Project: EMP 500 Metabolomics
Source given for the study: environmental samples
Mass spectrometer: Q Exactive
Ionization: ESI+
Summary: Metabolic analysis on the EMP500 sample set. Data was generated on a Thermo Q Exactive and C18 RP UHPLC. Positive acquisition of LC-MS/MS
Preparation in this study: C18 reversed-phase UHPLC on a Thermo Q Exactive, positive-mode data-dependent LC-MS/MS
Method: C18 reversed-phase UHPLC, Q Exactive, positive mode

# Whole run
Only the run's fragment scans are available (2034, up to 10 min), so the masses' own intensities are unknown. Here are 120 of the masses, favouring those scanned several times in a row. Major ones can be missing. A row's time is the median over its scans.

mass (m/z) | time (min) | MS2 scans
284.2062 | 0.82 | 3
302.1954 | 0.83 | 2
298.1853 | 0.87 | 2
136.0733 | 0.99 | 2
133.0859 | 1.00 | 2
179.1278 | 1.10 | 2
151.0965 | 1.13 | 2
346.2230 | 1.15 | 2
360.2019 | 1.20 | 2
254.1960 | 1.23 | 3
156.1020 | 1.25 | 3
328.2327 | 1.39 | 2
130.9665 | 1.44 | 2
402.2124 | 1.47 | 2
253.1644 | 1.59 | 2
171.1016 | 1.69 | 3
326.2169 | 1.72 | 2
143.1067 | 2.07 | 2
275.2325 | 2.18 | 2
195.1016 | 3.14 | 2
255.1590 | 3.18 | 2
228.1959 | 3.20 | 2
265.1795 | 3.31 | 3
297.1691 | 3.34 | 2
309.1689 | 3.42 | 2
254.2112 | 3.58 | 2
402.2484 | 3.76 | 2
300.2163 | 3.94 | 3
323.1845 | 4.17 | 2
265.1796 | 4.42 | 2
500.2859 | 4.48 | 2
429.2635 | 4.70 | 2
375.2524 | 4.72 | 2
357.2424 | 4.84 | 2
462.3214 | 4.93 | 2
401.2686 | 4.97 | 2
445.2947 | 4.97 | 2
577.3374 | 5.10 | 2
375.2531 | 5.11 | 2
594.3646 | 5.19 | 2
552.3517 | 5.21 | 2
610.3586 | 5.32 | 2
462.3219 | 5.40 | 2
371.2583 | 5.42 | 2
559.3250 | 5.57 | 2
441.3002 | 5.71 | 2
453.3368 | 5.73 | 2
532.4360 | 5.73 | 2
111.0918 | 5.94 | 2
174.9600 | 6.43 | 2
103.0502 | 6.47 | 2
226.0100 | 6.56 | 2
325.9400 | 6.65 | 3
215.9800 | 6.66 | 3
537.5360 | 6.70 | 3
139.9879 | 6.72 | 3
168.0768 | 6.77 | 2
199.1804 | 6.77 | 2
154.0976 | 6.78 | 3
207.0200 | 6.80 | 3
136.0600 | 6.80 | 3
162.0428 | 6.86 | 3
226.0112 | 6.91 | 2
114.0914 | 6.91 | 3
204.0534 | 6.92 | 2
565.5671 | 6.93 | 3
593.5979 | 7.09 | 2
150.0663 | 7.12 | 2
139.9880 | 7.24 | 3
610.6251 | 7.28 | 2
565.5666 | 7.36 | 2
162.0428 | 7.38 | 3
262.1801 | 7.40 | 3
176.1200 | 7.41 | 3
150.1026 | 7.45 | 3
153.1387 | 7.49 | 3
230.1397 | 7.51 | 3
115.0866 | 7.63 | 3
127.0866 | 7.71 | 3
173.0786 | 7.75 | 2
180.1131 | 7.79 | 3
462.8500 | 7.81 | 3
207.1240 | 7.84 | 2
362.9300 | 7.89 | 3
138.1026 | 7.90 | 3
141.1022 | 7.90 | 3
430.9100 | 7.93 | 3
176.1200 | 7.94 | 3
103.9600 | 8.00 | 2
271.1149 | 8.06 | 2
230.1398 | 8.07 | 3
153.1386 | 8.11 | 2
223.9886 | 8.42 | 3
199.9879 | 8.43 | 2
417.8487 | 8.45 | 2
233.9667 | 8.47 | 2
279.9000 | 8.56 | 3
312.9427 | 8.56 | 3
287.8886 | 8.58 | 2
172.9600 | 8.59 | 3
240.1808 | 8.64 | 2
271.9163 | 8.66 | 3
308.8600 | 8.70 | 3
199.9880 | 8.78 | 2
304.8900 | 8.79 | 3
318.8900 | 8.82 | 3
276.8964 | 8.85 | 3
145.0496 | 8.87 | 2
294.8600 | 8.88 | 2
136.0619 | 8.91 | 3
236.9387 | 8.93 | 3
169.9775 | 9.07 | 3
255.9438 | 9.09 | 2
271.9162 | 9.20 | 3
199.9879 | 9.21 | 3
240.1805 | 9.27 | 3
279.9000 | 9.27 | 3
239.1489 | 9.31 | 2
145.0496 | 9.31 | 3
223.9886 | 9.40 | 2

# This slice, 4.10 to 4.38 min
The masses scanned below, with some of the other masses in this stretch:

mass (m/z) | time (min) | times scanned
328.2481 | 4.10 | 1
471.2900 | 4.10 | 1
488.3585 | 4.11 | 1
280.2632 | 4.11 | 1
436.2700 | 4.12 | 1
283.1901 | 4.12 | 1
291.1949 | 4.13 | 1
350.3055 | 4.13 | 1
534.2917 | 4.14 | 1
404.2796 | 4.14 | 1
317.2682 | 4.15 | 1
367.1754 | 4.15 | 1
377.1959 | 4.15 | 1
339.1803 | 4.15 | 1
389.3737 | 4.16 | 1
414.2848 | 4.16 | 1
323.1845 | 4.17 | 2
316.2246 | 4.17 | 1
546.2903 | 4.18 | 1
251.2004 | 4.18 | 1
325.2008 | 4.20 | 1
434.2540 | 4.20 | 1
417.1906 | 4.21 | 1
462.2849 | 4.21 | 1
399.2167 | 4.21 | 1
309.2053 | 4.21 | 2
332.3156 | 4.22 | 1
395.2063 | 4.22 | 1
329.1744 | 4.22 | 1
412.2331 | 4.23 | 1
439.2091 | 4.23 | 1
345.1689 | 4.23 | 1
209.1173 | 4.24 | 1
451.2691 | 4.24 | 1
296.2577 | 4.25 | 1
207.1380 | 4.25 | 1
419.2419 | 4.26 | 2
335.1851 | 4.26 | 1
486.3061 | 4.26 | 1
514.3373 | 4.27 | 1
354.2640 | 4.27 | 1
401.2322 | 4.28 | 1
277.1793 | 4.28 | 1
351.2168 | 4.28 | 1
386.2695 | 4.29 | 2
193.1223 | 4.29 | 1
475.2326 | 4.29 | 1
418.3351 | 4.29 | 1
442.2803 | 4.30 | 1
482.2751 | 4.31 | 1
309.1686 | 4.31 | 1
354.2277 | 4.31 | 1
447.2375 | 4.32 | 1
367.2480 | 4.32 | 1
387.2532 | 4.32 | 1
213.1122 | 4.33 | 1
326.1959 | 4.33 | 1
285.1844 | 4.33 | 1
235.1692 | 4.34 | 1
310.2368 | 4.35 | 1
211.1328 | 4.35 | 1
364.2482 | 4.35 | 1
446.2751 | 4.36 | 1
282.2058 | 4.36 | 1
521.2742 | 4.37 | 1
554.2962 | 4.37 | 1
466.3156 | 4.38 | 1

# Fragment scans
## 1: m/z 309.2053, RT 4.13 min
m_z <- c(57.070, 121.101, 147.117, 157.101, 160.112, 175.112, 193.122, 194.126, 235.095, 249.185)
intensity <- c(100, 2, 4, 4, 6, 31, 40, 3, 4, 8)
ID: Ion C18H29O4+, likely [M+H]+ of C18H28O4; structure open. (p = 0.79).
Annotated peaks:
  249.185 = C16H25O2+ (loss of C2H4O2)
  193.122 = C12H17O2+
  175.112 = C12H15O+
  147.117 = C11H15+
  57.070 = C4H9+

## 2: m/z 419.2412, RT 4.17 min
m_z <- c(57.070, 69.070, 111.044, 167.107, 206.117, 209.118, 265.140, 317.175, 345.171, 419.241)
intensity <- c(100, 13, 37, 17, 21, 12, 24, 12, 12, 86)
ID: Ion C22H36NaO6+, likely [M+Na]+ of C22H36O6; structure open. Another ion of the same compound would help confirm this. (p = 0.80).
Annotated peaks:
  419.241 = C22H36NaO6+ precursor
  265.140 = C13H22NaO4+
  209.118 = C12H17O3+
  167.107 = C10H15O2+
  111.044 = C6H7O2+
  69.070 = C5H9+
  57.070 = C4H9+

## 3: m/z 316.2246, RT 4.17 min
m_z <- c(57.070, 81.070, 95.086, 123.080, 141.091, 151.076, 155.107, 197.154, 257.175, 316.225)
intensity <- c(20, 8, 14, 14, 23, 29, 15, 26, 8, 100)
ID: Best ion formula, uncertain: C18H31NNaO2+. Another ion of the same compound would help confirm this. (p = 0.82).
Annotated peaks:
  316.225 = C18H31NNaO2+ precursor
  257.175 = C15H24NNaO+•
  197.154 = C12H21O2+
  155.107 = C9H15O2+
  151.076 = C9H11O2+
  141.091 = C8H13O2+
  123.080 = C8H11O+
  95.086 = C7H11+
  81.070 = C6H9+
  57.070 = C4H9+

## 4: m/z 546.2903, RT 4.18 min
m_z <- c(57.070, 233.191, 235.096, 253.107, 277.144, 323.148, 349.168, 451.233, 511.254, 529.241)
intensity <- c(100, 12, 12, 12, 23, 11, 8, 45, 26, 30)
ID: Ion C26H44NO11+, likely [M+NH4]+ of C26H40O11; structure open. (p = 0.95).
Annotated peaks:
  511.254 = C26H39O10+ (loss of H2O + NH3)
  451.233 = C24H35O8+
  323.148 = C17H23O6+
  277.144 = C16H21O4+
  253.107 = C13H17O5+
  235.096 = C13H15O4+
  233.191 = C16H25O+
  57.070 = C4H9+

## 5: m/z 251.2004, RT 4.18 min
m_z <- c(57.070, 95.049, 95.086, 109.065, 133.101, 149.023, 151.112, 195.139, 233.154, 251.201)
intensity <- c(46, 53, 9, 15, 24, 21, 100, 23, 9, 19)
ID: Composition C16H27O2+; not identified further. (p = 1.00).
Annotated peaks:
  251.201 = C16H27O2+ precursor
  195.139 = C12H19O2+ (loss of C4H8)
  151.112 = C10H15O+
  133.101 = C10H13+
  109.065 = C7H9O+
  95.086 = C7H11+
  95.049 = C6H7O+
  57.070 = C4H9+

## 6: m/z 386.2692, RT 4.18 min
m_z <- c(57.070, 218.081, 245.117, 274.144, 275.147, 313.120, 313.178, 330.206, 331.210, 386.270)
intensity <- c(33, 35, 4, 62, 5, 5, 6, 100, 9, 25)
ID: Ion C24H36NO3+, likely [M+H]+ of C24H35NO3; structure open. (p = 0.95).
Annotated peaks:
  386.270 = C24H36NO3+ precursor
  330.206 = C20H28NO3+ (loss of C4H8)
  274.144 = C16H20NO3+
  245.117 = C15H17O3+
  218.081 = C12H12NO3+
  57.070 = C4H9+

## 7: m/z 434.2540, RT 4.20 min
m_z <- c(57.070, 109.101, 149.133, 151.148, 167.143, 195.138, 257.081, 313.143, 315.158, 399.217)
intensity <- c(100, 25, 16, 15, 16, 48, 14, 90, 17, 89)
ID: Ion C24H36NO6+, likely [M+NH4]+ of C24H32O6; structure open. (p = 0.90).
Annotated peaks:
  399.217 = C24H31O5+ (loss of H2O + NH3)
  315.158 = C19H23O4+
  195.138 = C12H19O2+
  167.143 = C11H19O+
  151.148 = C11H19+
  149.133 = C11H17+
  109.101 = C8H13+
  57.070 = C4H9+

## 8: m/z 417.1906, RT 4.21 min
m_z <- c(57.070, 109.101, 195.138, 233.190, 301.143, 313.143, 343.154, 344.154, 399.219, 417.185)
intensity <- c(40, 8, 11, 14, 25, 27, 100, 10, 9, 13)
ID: Best ion formula, uncertain: C21H30NaO7+. Another ion of the same compound would help confirm this. (p = 0.80).
Annotated peaks:
  417.185 = C21H30NaO7+ precursor
  343.154 = C20H23O5+
  233.190 = C16H25O+
  195.138 = C12H19O2+
  109.101 = C8H13+
  57.070 = C4H9+

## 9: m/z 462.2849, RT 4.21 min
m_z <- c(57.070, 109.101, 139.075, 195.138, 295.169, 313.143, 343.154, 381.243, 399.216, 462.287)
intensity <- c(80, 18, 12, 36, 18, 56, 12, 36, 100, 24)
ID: Ion C26H40NO6+, likely [M+NH4]+ of C26H36O6; structure open. (p = 0.85).
Annotated peaks:
  462.287 = C26H40NO6+ precursor
  399.216 = C24H31O5+
  381.243 = C25H33O3+
  195.138 = C12H19O2+
  139.075 = C8H11O2+
  109.101 = C8H13+
  57.070 = C4H9+

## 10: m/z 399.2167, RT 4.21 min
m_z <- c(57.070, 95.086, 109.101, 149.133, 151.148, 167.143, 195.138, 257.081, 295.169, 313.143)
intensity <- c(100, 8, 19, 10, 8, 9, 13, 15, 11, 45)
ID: Elutes with scan 7, and the two masses fit one molecule, C24H32O6, as [M+NH4]+ there and [M+H-H2O]+ here. So this ion is probably C24H31O5+.
Annotated peaks:
  313.143 = C19H21O4+ (loss of C5H10O)
  295.169 = C20H23O2+
  257.081 = C15H13O4+
  195.138 = C12H19O2+
  167.143 = C11H19O+
  151.148 = C11H19+
  149.133 = C11H17+
  109.101 = C8H13+
  95.086 = C7H11+
  57.070 = C4H9+

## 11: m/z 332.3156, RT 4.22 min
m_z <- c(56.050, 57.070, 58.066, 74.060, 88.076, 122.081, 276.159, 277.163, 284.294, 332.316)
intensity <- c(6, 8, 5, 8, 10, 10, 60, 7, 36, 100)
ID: Best ion formula, uncertain: C19H42NO3+. (p = 0.84).
Annotated peaks:
  332.316 = C19H42NO3+ precursor
  284.294 = C18H38NO+ (loss of CH4O2)
  122.081 = C4H12NO3+
  88.076 = C4H10NO+
  74.060 = C3H8NO+
  58.066 = C3H8N+
  57.070 = C4H9+
  56.050 = C3H6N+

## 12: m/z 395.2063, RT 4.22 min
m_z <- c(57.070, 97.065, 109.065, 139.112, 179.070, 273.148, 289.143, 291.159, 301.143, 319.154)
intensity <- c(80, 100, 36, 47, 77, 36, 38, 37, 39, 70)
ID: Ion C21H31O7+, likely [M+H]+ of C21H30O7; structure open. (p = 0.75).
Annotated peaks:
  319.154 = C18H23O5+ (loss of C3H8O2)
  301.143 = C18H21O4+
  291.159 = C17H23O4+
  289.143 = C17H21O4+
  273.148 = C17H21O3+
  179.070 = C10H11O3+
  139.112 = C9H15O+
  109.065 = C7H9O+
  97.065 = C6H9O+
  57.070 = C4H9+

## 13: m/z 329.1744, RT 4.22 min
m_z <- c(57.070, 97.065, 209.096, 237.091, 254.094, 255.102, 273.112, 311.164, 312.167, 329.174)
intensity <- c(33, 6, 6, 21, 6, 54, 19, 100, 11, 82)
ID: Composition C20H25O4+; not identified further. (p = 1.00).
Annotated peaks:
  329.174 = C20H25O4+ precursor
  311.164 = C20H23O3+ (loss of H2O)
  273.112 = C16H17O4+ (loss of C4H8)
  255.102 = C16H15O3+ (loss of C4H10O)
  209.096 = C15H13O+
  97.065 = C6H9O+
  57.070 = C4H9+

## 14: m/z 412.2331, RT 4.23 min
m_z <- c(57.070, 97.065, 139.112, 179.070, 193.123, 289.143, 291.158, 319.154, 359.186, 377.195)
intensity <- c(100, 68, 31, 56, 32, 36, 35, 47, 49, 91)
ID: Comes out with scan 12, and the two masses fit one molecule, C21H30O7, as [M+H]+ there and [M+NH4]+ here. That would make the ion C21H34NO7+.
Annotated peaks:
  377.195 = C21H29O6+ (loss of H2O + NH3)
  359.186 = C21H27O5+ (loss of 2 H2O + NH3)
  319.154 = C18H23O5+
  291.158 = C17H23O4+
  193.123 = C12H17O2+
  179.070 = C10H11O3+
  139.112 = C9H15O+
  97.065 = C6H9O+
  57.070 = C4H9+

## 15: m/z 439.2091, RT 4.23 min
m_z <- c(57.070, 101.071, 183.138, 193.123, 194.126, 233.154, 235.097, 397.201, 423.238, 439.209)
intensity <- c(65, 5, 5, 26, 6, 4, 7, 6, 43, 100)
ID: Comes out with scan 7, and the two masses fit one molecule, C24H32O6, as [M+NH4]+ there and [M+Na]+ here. That would make the ion C24H32NaO6+.
Annotated peaks:
  439.209 = C24H32NaO6+ precursor
  397.201 = C24H29O5+
  235.097 = C13H15O4+
  233.154 = C15H21O2+
  193.123 = C12H17O2+
  183.138 = C11H19O2+
  57.070 = C4H9+

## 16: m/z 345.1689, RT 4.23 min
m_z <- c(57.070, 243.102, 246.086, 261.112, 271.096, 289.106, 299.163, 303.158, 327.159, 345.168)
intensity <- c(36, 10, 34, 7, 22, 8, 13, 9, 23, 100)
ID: Ion C20H25O5+, likely [M+H]+ of C20H24O5; structure open. (p = 0.92).
Annotated peaks:
  345.168 = C20H25O5+ precursor
  327.159 = C20H23O4+ (loss of H2O)
  303.158 = C18H23O4+ (loss of C2H2O)
  299.163 = C19H23O3+ (loss of CH2O2)
  289.106 = C16H17O5+ (loss of C4H8)
  271.096 = C16H15O4+ (loss of C4H10O)
  261.112 = C15H17O4+ (loss of C5H8O)
  243.102 = C15H15O3+
  57.070 = C4H9+

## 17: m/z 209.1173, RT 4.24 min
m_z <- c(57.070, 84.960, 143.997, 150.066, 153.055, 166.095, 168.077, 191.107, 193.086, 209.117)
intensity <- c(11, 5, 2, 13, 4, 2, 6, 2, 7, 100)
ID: Best ion formula, uncertain: C12H17O3+.

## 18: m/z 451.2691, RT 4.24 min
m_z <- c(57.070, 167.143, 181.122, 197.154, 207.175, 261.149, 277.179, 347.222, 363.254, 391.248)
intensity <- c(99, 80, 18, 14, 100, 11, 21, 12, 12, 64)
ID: Best ion formula, uncertain: C25H39O7+. (p = 0.56).
Annotated peaks:
  391.248 = C23H35O5+ (loss of C2H4O2)
  363.254 = C22H35O4+ (loss of C3H4O3)
  347.222 = C21H31O4+
  277.179 = C17H25O3+
  261.149 = C16H21O3+
  207.175 = C14H23O+
  197.154 = C12H21O2+
  181.122 = C11H17O2+
  167.143 = C11H19O+
  57.070 = C4H9+

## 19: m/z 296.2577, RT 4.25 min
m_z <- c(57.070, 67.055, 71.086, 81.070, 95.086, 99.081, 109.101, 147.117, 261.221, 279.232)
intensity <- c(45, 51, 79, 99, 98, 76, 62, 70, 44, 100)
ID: Composition C18H34NO2+; not identified further. (p = 0.99).
Annotated peaks:
  279.232 = C18H31O2+ (loss of NH3)
  261.221 = C18H29O+ (loss of H2O + NH3)
  147.117 = C11H15+
  109.101 = C8H13+
  99.081 = C6H11O+
  95.086 = C7H11+
  81.070 = C6H9+
  71.086 = C5H11+
  67.055 = C5H7+
  57.070 = C4H9+

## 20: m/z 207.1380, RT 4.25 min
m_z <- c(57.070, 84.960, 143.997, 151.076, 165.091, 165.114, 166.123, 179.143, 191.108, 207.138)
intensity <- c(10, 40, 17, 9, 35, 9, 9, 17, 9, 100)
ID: Composition C13H19O2+; not identified further. (p = 0.99).
Annotated peaks:
  207.138 = C13H19O2+ precursor
  191.108 = C12H15O2+ (loss of CH4)
  179.143 = C12H19O+ (loss of CO)
  165.091 = C10H13O2+ (loss of C3H6)
  151.076 = C9H11O2+ (loss of C4H8)
  57.070 = C4H9+

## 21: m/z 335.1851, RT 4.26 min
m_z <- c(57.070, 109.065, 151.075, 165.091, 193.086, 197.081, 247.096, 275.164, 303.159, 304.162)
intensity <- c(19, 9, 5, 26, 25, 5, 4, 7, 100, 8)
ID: Best ion formula, uncertain: C19H27O5+. (p = 0.59).
Annotated peaks:
  303.159 = C18H23O4+ (loss of CH4O)
  275.164 = C17H23O3+ (loss of C2H4O2)
  247.096 = C14H15O4+ (loss of C5H12O)
  197.081 = C10H13O4+
  193.086 = C11H13O3+
  165.091 = C10H13O2+
  151.075 = C9H11O2+
  109.065 = C7H9O+
  57.070 = C4H9+

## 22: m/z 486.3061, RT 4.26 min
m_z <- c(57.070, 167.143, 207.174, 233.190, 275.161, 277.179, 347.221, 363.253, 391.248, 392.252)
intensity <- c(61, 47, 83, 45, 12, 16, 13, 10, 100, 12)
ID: Best ion formula, uncertain: C25H44NO8+. (p = 0.84).
Annotated peaks:
  391.248 = C23H35O5+
  363.253 = C22H35O4+
  277.179 = C17H25O3+
  233.190 = C16H25O+
  207.174 = C14H23O+
  167.143 = C11H19O+
  57.070 = C4H9+

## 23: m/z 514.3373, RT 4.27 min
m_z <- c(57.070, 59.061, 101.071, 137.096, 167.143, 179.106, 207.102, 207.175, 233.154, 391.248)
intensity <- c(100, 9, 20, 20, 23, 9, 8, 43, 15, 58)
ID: Ion C27H48NO8+, likely [M+NH4]+ of C27H44O8; structure open. This scan alone may not settle the call. (p = 0.80).
Annotated peaks:
  233.154 = C15H21O2+
  207.175 = C14H23O+
  207.102 = C12H15O3+
  179.106 = C11H15O2+
  167.143 = C11H19O+
  137.096 = C9H13O+
  57.070 = C4H9+

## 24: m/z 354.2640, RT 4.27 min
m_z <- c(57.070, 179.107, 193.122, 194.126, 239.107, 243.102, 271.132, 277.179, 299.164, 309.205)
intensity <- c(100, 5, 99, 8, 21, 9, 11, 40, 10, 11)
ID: Ion C20H36NO4+, likely [M+NH4]+ of C20H32O4; structure open. (p = 0.97).
Annotated peaks:
  309.205 = C18H29O4+ (loss of C2H7N)
  277.179 = C17H25O3+
  193.122 = C12H17O2+
  179.107 = C11H15O2+
  57.070 = C4H9+

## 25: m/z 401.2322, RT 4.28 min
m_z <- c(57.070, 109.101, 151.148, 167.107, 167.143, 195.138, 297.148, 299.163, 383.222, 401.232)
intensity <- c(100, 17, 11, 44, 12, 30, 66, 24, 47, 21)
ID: Composition C24H33O5+; not identified further. (p = 0.97).
Annotated peaks:
  401.232 = C24H33O5+ precursor
  383.222 = C24H31O4+ (loss of H2O)
  299.163 = C19H23O3+
  297.148 = C19H21O3+
  195.138 = C12H19O2+
  167.143 = C11H19O+
  167.107 = C10H15O2+
  151.148 = C11H19+
  109.101 = C8H13+
  57.070 = C4H9+

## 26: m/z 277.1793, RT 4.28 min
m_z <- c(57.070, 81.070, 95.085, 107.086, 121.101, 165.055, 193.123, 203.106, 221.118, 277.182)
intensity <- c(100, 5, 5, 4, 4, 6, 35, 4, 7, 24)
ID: Composition C17H25O3+; not identified further. (p = 1.00).
Annotated peaks:
  277.182 = C17H25O3+ precursor
  221.118 = C13H17O3+ (loss of C4H8)
  193.123 = C12H17O2+ (loss of C5H8O)
  165.055 = C9H9O3+
  121.101 = C9H13+
  95.085 = C7H11+
  81.070 = C6H9+
  57.070 = C4H9+

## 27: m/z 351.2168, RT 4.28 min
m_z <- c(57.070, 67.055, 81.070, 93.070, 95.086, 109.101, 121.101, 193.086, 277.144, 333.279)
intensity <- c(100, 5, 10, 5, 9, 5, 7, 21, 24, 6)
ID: Ion C20H31O5+, likely [M+H]+ of C20H30O5; structure open. (p = 0.83).
Annotated peaks:
  277.144 = C16H21O4+ (loss of C4H10O)
  193.086 = C11H13O3+
  121.101 = C9H13+
  109.101 = C8H13+
  95.086 = C7H11+
  93.070 = C7H9+
  81.070 = C6H9+
  67.055 = C5H7+
  57.070 = C4H9+

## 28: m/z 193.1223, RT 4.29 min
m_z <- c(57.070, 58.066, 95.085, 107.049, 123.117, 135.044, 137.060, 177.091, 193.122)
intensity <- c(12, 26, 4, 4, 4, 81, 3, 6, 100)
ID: Ion C12H17O2+, likely [M+H]+ of C12H16O2; structure open. (p = 0.88).
Annotated peaks:
  193.122 = C12H17O2+ precursor
  177.091 = C11H13O2+ (loss of CH4)
  137.060 = C8H9O2+ (loss of C4H8)
  135.044 = C8H7O2+ (loss of C4H10)
  123.117 = C9H15+ (loss of C3H2O2)
  107.049 = C7H7O+ (loss of C5H10O)
  95.085 = C7H11+ (loss of C5H6O2)
  57.070 = C4H9+

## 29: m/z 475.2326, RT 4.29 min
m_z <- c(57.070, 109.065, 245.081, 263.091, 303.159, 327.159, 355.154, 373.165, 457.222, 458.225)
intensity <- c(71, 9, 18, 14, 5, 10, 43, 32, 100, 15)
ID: Formula C26H34O8 ([M+H]+), rings plus double bonds: 10. No structure assigned.
Annotated peaks:
  457.222 = C26H33O7+ (loss of H2O)
  373.165 = C21H25O6+
  355.154 = C21H23O5+
  327.159 = C20H23O4+
  303.159 = C18H23O4+
  263.091 = C14H15O5+
  245.081 = C14H13O4+
  109.065 = C7H9O+
  57.070 = C4H9+

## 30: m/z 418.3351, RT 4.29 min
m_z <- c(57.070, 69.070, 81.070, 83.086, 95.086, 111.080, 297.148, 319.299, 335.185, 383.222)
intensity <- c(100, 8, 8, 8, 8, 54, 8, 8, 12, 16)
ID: Ranked ion formulas (unconfirmed): C23H48NO3S+ 0.43. Low-mass fragments fit 95.086 C7H11+, 83.086 C6H11+, 81.070 C6H9+, 69.070 C5H9+, 57.070 C4H9+.

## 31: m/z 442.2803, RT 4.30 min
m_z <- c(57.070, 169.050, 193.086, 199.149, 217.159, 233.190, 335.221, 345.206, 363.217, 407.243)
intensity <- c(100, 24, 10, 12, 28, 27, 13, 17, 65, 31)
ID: Ion C23H40NO7+, likely [M+NH4]+ of C23H36O7; structure open. (p = 0.95).
Annotated peaks:
  407.243 = C23H35O6+ (loss of H2O + NH3)
  363.217 = C21H31O5+
  345.206 = C21H29O4+
  335.221 = C20H31O4+
  233.190 = C16H25O+
  217.159 = C15H21O+
  199.149 = C15H19+
  193.086 = C11H13O3+
  169.050 = C8H9O4+
  57.070 = C4H9+

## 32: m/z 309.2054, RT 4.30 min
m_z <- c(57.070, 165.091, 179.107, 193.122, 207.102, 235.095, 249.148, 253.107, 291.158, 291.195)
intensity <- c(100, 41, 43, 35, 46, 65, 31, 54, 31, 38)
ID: Best ion formula, uncertain: C18H29O4+. (p = 0.81).
Annotated peaks:
  291.195 = C18H27O3+ (loss of H2O)
  249.148 = C15H21O3+ (loss of C3H8O)
  207.102 = C12H15O3+
  193.122 = C12H17O2+
  179.107 = C11H15O2+
  165.091 = C10H13O2+
  57.070 = C4H9+

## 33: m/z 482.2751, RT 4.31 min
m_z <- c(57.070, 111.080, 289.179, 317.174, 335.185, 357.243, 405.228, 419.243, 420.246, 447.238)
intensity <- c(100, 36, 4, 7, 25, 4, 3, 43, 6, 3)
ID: Ranked ion formulas (unconfirmed): C25H40NO8+ 0.49. Low-mass fragments fit 57.070 C4H9+.

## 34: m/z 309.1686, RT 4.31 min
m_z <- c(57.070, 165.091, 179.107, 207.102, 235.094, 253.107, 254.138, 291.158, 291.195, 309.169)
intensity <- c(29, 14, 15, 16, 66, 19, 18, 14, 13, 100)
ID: Best ion formula, uncertain: C17H25O5+. Possibly formed in the source. (p = 0.81).
Annotated peaks:
  309.169 = C17H25O5+ precursor
  291.158 = C17H23O4+ (loss of H2O)
  253.107 = C13H17O5+ (loss of C4H8)
  207.102 = C12H15O3+
  179.107 = C11H15O2+
  165.091 = C10H13O2+
  57.070 = C4H9+

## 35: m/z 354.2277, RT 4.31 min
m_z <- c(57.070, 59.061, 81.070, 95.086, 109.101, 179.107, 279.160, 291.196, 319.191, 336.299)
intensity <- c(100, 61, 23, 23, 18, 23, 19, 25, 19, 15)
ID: Ion C19H32NO5+, likely [M+NH4]+ of C19H28O5; structure open. (p = 0.94).
Annotated peaks:
  319.191 = C19H27O4+ (loss of H2O + NH3)
  291.196 = C18H27O3+ (loss of CH5NO2)
  279.160 = C16H23O4+ (loss of C3H9NO)
  179.107 = C11H15O2+
  109.101 = C8H13+
  95.086 = C7H11+
  81.070 = C6H9+
  57.070 = C4H9+

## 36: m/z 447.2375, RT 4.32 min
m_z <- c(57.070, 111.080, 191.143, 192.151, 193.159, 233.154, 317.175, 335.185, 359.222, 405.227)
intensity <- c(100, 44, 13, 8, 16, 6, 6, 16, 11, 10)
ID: Comes out with scan 31, and together they fit one molecule, C23H36O7, as [M+NH4]+ there and [M+Na]+ here. The ion is then C23H36NaO7+.
Annotated peaks:
  359.222 = C22H31O4+
  317.175 = C19H25O4+
  233.154 = C15H21O2+
  193.159 = C13H21O+
  191.143 = C13H19O+
  111.080 = C7H11O+
  57.070 = C4H9+

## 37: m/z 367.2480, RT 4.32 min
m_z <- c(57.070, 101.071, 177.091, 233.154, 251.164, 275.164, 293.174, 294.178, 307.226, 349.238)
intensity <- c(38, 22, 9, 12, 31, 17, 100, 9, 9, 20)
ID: Composition C21H35O5+; not identified further. (p = 0.90).
Annotated peaks:
  349.238 = C21H33O4+ (loss of H2O)
  307.226 = C19H31O3+ (loss of C2H4O2)
  293.174 = C17H25O4+ (loss of C4H10O)
  251.164 = C15H23O3+
  233.154 = C15H21O2+
  177.091 = C11H13O2+
  57.070 = C4H9+

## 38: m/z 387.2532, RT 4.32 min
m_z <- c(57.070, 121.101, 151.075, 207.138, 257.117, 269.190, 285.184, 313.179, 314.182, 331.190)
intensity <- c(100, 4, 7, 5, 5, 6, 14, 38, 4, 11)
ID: Ion C24H35O4+, likely [M+H]+ of C24H34O4; structure open. (p = 0.77).
Annotated peaks:
  331.190 = C20H27O4+ (loss of C4H8)
  313.179 = C20H25O3+ (loss of C4H10O)
  285.184 = C19H25O2+
  269.190 = C19H25O+
  257.117 = C16H17O3+
  207.138 = C13H19O2+
  151.075 = C9H11O2+
  57.070 = C4H9+

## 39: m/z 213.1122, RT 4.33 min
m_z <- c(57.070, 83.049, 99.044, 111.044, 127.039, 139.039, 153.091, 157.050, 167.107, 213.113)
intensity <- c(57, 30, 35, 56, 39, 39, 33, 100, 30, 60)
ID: Composition C11H17O4+; not identified further. (p = 0.98).
Annotated peaks:
  213.113 = C11H17O4+ precursor
  167.107 = C10H15O2+ (loss of CH2O2)
  157.050 = C7H9O4+ (loss of C4H8)
  153.091 = C9H13O2+ (loss of C2H4O2)
  139.039 = C7H7O3+ (loss of C4H10O)
  127.039 = C6H7O3+ (loss of C5H10O)
  111.044 = C6H7O2+
  99.044 = C5H7O2+
  83.049 = C5H7O+
  57.070 = C4H9+

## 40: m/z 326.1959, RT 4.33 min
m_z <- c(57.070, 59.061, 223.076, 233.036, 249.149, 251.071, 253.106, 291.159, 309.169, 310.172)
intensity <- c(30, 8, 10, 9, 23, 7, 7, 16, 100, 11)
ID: Ion C17H28NO5+, likely [M+NH4]+ of C17H24O5; structure open. (p = 0.95).
Annotated peaks:
  309.169 = C17H25O5+ (loss of NH3)
  291.159 = C17H23O4+ (loss of H2O + NH3)
  249.149 = C15H21O3+ (loss of C2H7NO2)
  57.070 = C4H9+

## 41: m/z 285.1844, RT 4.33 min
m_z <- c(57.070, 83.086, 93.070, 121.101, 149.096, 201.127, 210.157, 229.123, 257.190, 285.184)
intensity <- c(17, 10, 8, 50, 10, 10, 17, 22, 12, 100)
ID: Composition C19H25O2+; not identified further. (p = 0.99).
Annotated peaks:
  285.184 = C19H25O2+ precursor
  257.190 = C18H25O+ (loss of CO)
  229.123 = C15H17O2+ (loss of C4H8)
  201.127 = C14H17O+ (loss of C5H8O)
  149.096 = C10H13O+
  121.101 = C9H13+
  93.070 = C7H9+
  83.086 = C6H11+
  57.070 = C4H9+

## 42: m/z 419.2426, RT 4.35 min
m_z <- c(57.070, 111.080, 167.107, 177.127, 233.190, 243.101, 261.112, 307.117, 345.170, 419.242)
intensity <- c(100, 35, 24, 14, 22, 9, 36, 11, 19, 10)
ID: Best ion formula, uncertain: C24H35O6+. (p = 0.84).
Annotated peaks:
  419.242 = C24H35O6+ precursor
  345.170 = C20H25O5+ (loss of C4H10O)
  307.117 = C16H19O6+
  261.112 = C15H17O4+
  243.101 = C15H15O3+
  233.190 = C16H25O+
  177.127 = C12H17O+
  167.107 = C10H15O2+
  111.080 = C7H11O+
  57.070 = C4H9+

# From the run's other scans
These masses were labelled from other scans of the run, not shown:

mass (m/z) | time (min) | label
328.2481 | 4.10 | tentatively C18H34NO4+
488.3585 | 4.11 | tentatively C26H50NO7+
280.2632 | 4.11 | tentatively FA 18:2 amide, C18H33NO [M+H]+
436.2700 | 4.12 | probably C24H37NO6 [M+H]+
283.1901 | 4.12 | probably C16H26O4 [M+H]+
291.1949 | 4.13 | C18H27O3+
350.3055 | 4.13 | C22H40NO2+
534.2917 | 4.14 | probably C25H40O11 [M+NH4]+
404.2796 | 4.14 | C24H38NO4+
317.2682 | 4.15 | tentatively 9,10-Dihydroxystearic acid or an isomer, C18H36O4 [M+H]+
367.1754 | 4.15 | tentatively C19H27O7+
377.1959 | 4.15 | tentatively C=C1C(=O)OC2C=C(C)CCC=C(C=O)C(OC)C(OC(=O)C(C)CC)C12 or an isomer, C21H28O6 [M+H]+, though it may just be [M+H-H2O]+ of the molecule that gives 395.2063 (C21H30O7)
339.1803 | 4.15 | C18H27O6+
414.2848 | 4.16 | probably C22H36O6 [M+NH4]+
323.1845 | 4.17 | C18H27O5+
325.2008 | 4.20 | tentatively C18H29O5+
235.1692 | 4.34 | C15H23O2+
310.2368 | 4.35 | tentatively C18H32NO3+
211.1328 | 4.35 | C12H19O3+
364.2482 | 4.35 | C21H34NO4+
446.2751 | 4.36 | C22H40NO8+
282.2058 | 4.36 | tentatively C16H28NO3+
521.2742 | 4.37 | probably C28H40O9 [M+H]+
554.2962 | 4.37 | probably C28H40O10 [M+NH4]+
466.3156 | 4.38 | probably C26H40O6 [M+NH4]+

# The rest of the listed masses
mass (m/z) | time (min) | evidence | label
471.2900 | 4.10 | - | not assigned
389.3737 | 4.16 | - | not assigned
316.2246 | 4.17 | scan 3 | tentatively C18H31NNaO2+
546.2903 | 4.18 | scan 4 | probably C26H40O11 [M+NH4]+
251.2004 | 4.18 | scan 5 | C16H27O2+
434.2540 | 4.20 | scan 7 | probably C24H32O6 [M+NH4]+
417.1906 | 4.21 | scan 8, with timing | probably [M+Na]+ of the molecule that gives 395.2063 (C21H30O7)
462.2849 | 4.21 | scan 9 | probably C26H36O6 [M+NH4]+
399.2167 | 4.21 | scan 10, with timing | probably [M+H-H2O]+ of the molecule that gives 434.2540 (C24H32O6)
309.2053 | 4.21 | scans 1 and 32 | probably C18H28O4 [M+H]+
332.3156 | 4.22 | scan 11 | tentatively C19H42NO3+
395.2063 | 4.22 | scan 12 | probably C21H30O7 [M+H]+
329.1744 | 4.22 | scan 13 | C20H25O4+
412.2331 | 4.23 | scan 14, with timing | probably [M+NH4]+ of the molecule that gives 395.2063 (C21H30O7)
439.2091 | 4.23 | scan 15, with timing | probably [M+Na]+ of the molecule that gives 434.2540 (C24H32O6)
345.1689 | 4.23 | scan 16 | probably C20H24O5 [M+H]+
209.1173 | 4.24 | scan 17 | tentatively C12H17O3+
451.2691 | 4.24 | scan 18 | tentatively C25H39O7+
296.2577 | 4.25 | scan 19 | C18H34NO2+
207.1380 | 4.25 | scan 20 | C13H19O2+
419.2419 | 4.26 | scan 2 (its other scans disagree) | probably C22H36O6 [M+Na]+
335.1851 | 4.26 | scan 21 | tentatively C19H27O5+
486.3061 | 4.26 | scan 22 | tentatively C25H44NO8+
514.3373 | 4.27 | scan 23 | probably C27H44O8 [M+NH4]+
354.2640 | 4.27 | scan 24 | probably C20H32O4 [M+NH4]+
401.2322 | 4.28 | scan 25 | C24H33O5+
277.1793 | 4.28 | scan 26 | C17H25O3+
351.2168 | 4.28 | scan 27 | probably C20H30O5 [M+H]+
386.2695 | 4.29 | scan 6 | probably C24H35NO3 [M+H]+
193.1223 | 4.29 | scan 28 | probably C12H16O2 [M+H]+
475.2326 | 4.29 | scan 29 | probably C26H34O8 [M+H]+
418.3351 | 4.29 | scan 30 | not assigned
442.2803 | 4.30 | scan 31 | probably C23H36O7 [M+NH4]+
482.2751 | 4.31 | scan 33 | not assigned
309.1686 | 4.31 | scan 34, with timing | probably [M+H]+ of the molecule that gives 326.1959 (C17H24O5)
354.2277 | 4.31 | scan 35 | probably C19H28O5 [M+NH4]+
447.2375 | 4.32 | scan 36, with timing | probably [M+Na]+ of the molecule that gives 442.2803 (C23H36O7)
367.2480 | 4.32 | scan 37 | C21H35O5+
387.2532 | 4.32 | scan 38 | probably C24H34O4 [M+H]+
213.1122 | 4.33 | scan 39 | C11H17O4+
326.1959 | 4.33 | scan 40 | probably C17H24O5 [M+NH4]+
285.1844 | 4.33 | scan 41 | C19H25O2+

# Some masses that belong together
- At 4.20 min, 3 masses probably come from one molecule, C24H32O6: 434.2540 [M+NH4]+, 439.2091 [M+Na]+ and 399.2167 [M+H-H2O]+.
- At 4.22 min, 3 masses probably come from one molecule, C21H30O7: 395.2063 [M+H]+, 417.1906 [M+Na]+ and 412.2331 [M+NH4]+.
- At 4.30 min, 2 masses probably come from one molecule, C23H36O7: 442.2803 [M+NH4]+ and 447.2375 [M+Na]+.
- At 4.33 min, 2 masses probably come from one molecule, C17H24O5: 326.1959 [M+NH4]+ and 309.1686 [M+H]+.